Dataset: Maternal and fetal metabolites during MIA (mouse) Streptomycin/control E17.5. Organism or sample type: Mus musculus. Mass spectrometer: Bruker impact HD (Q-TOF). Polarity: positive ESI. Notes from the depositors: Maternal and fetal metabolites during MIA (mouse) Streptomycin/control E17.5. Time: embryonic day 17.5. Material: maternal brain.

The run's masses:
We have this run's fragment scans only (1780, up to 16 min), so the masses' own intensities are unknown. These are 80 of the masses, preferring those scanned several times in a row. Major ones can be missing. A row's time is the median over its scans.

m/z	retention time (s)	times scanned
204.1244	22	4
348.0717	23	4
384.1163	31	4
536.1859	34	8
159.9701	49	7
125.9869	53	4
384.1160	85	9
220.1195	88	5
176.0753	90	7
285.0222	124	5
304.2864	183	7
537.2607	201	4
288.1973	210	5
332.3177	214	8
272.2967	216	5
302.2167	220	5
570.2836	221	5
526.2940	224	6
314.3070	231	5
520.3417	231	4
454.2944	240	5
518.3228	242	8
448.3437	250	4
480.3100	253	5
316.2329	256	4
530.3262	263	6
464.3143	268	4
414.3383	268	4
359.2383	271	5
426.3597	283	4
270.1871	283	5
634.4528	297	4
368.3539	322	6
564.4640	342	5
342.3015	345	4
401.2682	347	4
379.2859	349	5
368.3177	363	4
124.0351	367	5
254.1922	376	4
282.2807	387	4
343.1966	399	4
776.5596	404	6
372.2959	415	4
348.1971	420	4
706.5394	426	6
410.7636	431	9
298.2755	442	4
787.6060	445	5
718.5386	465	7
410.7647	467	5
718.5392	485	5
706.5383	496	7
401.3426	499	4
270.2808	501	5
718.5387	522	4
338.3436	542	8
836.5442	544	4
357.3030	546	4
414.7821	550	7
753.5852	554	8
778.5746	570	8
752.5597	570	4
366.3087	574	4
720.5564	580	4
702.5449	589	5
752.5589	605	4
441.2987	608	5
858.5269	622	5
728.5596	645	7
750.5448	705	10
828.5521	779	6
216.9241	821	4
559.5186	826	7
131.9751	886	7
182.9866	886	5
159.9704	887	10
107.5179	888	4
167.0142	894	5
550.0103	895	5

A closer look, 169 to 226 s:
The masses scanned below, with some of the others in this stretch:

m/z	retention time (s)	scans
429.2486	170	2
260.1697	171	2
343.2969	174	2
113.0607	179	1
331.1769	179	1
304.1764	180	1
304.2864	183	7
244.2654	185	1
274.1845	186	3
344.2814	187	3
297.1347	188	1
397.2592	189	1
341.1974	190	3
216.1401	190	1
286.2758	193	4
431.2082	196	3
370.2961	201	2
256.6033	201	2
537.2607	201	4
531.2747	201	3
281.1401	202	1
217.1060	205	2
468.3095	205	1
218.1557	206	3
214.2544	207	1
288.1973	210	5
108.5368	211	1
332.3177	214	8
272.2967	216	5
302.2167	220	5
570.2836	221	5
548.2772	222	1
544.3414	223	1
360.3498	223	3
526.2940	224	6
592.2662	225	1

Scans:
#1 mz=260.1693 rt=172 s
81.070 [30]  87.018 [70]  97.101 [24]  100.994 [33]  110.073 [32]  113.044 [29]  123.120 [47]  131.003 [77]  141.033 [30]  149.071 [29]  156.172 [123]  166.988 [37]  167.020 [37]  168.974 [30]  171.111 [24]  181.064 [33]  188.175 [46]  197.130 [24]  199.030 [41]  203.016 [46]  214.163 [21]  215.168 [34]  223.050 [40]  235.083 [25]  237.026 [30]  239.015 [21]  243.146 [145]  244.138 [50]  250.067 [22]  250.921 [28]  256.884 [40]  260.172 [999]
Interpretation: Precursor loses CH2O2 to 214.163. Low-mass fragments fit 97.101 C7H13+, 81.070 C6H9+. Formula: undetermined. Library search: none.

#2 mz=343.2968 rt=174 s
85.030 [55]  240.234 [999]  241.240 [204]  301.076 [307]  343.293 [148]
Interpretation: Tentative composition C19H39N2O3+. Estimated probability 0.88. Likely class: Carboxylic acids and derivatives.
Peak assignments:
- m/z 343.293 C19H39N2O3+ (precursor)
- m/z 240.234 C15H30NO+

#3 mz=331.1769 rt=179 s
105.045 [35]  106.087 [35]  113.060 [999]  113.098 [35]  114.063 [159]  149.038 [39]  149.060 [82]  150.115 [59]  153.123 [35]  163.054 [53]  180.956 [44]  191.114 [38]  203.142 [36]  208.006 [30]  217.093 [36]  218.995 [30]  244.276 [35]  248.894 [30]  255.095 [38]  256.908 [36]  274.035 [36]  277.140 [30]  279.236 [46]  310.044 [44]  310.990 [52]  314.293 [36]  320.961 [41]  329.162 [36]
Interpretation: Low-mass fragments fit 113.060 C6H9O2+. Tentative formulas, best first: C17H23N4O3+, score 0.16. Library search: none.

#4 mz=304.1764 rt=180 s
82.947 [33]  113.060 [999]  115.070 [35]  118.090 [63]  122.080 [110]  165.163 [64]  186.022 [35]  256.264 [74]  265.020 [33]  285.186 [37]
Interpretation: Likely formula C14H22O6 ([M+NH4]+, ion C14H26NO6+). This scan alone may not settle the call. Estimated probability 0.90.
Candidates for C14H22O6 [M+NH4]+, with the chance of each:
- C=C(C)C(=O)OCCOCCOCCOC(=O)C(=C)C (0.45)
- CC=CC(=O)OCCOCCOCCOC(=O)C=CC (0.04)
- other (0.51)
Peak assignments:
- m/z 113.060 C6H9O2+

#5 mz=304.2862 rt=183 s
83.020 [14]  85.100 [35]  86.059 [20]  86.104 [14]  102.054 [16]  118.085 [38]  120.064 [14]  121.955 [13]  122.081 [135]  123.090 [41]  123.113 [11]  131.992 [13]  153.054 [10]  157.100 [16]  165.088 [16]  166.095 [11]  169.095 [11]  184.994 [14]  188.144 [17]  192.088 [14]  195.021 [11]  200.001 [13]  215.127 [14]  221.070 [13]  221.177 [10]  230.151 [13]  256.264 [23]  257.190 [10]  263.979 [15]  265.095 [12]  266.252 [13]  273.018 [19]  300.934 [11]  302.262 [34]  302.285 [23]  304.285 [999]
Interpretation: Tentative composition C17H38NO3+. This scan alone may not settle the call.

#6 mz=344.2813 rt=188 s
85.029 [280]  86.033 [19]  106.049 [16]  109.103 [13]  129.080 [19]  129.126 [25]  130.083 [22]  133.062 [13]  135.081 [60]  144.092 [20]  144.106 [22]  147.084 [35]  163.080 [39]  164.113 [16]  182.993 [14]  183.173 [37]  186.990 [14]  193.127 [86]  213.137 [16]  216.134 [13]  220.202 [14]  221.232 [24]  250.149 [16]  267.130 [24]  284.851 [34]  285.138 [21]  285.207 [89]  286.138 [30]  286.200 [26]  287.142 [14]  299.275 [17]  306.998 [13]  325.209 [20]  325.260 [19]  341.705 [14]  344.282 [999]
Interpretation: Tentative composition C19H38NO4+. Estimated probability 0.84. Likely class: Fatty Acyls.
Peak assignments:
- m/z 344.282 C19H38NO4+ (precursor)
- m/z 285.207 C16H29O4+ (C3H9N lost)
- m/z 135.081 C9H11O+
- m/z 85.029 C4H5O2+

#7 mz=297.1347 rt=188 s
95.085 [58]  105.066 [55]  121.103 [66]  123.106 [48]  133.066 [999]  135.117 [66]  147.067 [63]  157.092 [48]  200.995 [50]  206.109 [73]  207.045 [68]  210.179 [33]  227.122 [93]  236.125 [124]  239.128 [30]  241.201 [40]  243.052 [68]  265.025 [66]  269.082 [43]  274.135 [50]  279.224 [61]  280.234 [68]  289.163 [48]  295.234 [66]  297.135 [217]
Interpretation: Low-mass fragments fit 135.117 C10H15+, 105.066 C3H9N2O2+, 95.085 C7H11+. Formula: undetermined. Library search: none.

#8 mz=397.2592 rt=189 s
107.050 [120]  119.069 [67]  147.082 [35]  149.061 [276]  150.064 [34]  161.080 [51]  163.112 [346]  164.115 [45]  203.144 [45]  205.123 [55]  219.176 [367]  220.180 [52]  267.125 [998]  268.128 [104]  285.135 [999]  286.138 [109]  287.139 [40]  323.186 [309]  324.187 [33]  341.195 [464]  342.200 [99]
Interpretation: [M+H]+ of C22H36O6; best candidate, uncertain: CC(C)(C)c1cc(CCC(=O)OCC(CO)(CO)CO)cc(C(C)(C)C)c1O. This scan alone may not settle the call. Estimated probability 0.51.
Candidates for C22H36O6 [M+H]+, with the chance of each:
- CC(C)(C)c1cc(CCC(=O)OCC(CO)(CO)CO)cc(C(C)(C)C)c1O (0.51)
- other (0.49)
Peak assignments:
- m/z 341.195 C18H29O6+ (C4H8 lost)
- m/z 323.186 C18H27O5+ (C4H10O lost)
- m/z 285.135 C14H21O6+
- m/z 205.123 C13H17O2+
- m/z 203.144 C14H19O+
- m/z 163.112 C11H15O+

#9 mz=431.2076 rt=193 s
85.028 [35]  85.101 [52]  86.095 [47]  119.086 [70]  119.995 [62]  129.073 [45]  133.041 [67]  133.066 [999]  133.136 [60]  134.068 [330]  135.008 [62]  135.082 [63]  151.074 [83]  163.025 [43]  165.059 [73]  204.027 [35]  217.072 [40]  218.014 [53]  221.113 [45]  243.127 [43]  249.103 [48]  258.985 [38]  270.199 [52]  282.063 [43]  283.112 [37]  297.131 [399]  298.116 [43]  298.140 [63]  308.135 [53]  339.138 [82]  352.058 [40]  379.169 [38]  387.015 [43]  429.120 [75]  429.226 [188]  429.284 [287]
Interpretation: Tentative composition C24H31O7+. This scan alone may not settle the call.

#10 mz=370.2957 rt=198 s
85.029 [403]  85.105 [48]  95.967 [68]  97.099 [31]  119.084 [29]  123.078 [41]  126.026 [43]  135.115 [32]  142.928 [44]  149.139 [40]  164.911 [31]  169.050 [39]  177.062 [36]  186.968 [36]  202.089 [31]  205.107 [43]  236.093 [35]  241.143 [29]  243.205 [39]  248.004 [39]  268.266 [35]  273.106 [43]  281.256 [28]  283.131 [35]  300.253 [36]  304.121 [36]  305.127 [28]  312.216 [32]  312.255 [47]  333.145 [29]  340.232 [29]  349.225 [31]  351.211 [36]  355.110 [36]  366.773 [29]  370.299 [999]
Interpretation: Low-mass fragments fit 149.139 C5H17N4O+, 85.029 C4H5O2+. Tentative formulas, best first: C21H40NO4+, score 0.14. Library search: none.

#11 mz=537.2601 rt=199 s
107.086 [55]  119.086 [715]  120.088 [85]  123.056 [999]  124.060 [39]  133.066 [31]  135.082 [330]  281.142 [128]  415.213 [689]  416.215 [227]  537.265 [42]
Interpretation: Low-mass fragments fit 119.086 C9H11+, 107.086 C8H11+. Formula: undetermined. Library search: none.

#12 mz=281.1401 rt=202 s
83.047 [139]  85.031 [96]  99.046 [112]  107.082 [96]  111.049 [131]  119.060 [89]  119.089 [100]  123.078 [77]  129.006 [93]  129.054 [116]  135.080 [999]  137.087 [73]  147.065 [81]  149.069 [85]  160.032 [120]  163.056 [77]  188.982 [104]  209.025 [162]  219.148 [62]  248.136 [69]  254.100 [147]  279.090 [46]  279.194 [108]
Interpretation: Ion formula C15H21O5+; adduct and structure open. This scan alone may not settle the call.

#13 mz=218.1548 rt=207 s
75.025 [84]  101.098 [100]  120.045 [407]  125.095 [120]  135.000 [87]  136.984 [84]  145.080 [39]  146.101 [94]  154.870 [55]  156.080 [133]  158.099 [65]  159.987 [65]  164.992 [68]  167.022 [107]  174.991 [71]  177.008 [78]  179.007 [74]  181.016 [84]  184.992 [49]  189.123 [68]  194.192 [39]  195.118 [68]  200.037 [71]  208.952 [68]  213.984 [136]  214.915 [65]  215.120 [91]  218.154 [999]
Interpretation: Tentative composition C14H20NO+. This scan alone may not settle the call.

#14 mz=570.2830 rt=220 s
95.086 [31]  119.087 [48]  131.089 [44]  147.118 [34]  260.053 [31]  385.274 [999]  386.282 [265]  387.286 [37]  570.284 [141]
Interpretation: Likely the lipid LPS 22:6 (C28H44NO9P, [M+H]+). Estimated probability 0.89.
Peak assignments:
- m/z 570.284 C28H45NO9P+ (precursor)
- m/z 386.282 C21H41NO3P+
- m/z 119.087 C9H11+

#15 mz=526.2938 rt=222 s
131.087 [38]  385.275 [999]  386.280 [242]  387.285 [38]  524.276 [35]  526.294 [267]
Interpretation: lysophosphatidylethanolamine; LPE 22:6; C27H44NO7P; [M+H]+.
Peak assignments:
- m/z 526.294 C27H45NO7P+ (precursor)
- m/z 385.275 C25H37O3+

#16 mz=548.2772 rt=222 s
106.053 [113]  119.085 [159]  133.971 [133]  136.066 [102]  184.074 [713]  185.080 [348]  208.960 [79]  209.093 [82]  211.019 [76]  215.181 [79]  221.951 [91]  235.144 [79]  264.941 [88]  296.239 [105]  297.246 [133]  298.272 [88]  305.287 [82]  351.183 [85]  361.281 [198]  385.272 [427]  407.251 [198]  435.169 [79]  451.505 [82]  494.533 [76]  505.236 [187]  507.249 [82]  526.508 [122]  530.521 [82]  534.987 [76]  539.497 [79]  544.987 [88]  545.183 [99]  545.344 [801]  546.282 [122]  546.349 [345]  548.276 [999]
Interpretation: Comes out with scan 15, and the two masses fit one molecule, C27H44NO7P, as [M+H]+ there and [M+Na]+ here. That would make the ion C27H44NNaO7P+.

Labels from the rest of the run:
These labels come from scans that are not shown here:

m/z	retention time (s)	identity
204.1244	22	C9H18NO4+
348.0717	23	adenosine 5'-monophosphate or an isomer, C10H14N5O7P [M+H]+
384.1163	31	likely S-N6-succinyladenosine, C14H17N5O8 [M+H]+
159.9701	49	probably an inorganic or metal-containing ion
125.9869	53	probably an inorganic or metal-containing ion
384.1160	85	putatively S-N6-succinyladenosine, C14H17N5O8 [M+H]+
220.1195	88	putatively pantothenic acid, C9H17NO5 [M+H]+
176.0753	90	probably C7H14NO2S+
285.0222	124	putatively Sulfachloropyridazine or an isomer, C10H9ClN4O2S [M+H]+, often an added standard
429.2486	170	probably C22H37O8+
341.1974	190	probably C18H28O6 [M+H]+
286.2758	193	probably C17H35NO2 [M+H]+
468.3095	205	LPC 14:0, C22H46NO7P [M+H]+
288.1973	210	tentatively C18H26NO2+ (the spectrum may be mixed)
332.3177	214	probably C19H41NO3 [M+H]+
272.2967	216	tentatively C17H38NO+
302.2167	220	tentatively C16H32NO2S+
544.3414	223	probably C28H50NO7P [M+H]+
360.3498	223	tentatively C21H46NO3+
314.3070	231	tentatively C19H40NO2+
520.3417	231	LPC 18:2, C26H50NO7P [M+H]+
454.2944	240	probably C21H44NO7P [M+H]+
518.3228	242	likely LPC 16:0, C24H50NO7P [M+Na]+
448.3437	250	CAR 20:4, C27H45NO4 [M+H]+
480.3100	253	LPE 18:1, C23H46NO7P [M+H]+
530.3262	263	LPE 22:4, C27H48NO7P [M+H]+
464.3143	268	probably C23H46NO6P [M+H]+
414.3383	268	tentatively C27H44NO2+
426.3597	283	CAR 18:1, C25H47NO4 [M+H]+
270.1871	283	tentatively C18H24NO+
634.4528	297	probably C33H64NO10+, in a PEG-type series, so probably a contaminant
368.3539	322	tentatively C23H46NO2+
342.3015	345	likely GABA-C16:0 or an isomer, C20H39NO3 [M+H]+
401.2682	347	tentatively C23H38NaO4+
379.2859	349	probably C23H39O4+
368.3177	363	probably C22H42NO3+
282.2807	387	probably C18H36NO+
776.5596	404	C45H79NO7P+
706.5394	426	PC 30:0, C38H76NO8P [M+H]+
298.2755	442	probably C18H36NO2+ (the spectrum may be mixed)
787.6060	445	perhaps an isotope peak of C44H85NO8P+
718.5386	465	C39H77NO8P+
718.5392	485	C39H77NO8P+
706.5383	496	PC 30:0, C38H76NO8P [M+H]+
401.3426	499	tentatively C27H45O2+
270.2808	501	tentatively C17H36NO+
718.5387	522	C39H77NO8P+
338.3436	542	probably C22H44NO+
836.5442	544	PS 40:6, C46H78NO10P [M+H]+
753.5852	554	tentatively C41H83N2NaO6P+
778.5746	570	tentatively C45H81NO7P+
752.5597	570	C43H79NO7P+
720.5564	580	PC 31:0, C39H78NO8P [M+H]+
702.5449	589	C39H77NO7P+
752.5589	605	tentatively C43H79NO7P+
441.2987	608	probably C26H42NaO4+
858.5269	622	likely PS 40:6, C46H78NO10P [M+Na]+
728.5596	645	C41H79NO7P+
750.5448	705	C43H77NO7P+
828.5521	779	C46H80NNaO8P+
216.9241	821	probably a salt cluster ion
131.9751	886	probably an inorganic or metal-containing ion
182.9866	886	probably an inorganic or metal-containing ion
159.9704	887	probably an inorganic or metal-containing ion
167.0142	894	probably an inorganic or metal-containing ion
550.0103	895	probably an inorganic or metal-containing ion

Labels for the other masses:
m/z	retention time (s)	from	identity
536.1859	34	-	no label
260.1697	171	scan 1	no label
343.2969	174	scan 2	tentatively C19H39N2O3+
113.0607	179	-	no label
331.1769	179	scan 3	no label
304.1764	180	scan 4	probably C14H22O6 [M+NH4]+
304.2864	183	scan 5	tentatively C17H38NO3+
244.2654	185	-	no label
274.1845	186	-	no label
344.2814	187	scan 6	tentatively C19H38NO4+
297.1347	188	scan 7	no label
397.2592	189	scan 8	tentatively CC(C)(C)c1cc(CCC(=O)OCC(CO)(CO)CO)cc(C(C)(C)C)c1O, C22H36O6 [M+H]+, usually a lab contaminant
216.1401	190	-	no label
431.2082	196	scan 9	tentatively C24H31O7+
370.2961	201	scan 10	no label
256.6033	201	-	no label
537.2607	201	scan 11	no label
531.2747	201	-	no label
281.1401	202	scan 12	probably C15H21O5+
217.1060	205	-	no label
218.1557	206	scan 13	tentatively C14H20NO+
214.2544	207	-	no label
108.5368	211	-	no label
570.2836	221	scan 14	likely LPS 22:6, C28H44NO9P [M+H]+
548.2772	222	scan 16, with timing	probably [M+Na]+ of the molecule that gives 526.2940 (LPE 22:6)
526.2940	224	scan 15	LPE 22:6, C27H44NO7P [M+H]+
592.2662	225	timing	probably [M+Na]+ of the molecule that gives 570.2836 (likely LPS 22:6)
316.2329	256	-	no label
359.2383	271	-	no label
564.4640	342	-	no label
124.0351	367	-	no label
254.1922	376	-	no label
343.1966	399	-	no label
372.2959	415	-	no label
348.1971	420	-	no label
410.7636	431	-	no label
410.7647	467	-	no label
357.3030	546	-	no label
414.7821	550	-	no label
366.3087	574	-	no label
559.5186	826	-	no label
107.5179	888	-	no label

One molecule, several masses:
- At 221 s, 2 masses probably come from one molecule, likely LPS 22:6 (C28H44NO9P): 570.2836 [M+H]+ and 592.2662 [M+Na]+.
- At 224 s, 2 masses probably come from one molecule, LPE 22:6 (C27H44NO7P): 526.2940 [M+H]+ and 548.2772 [M+Na]+.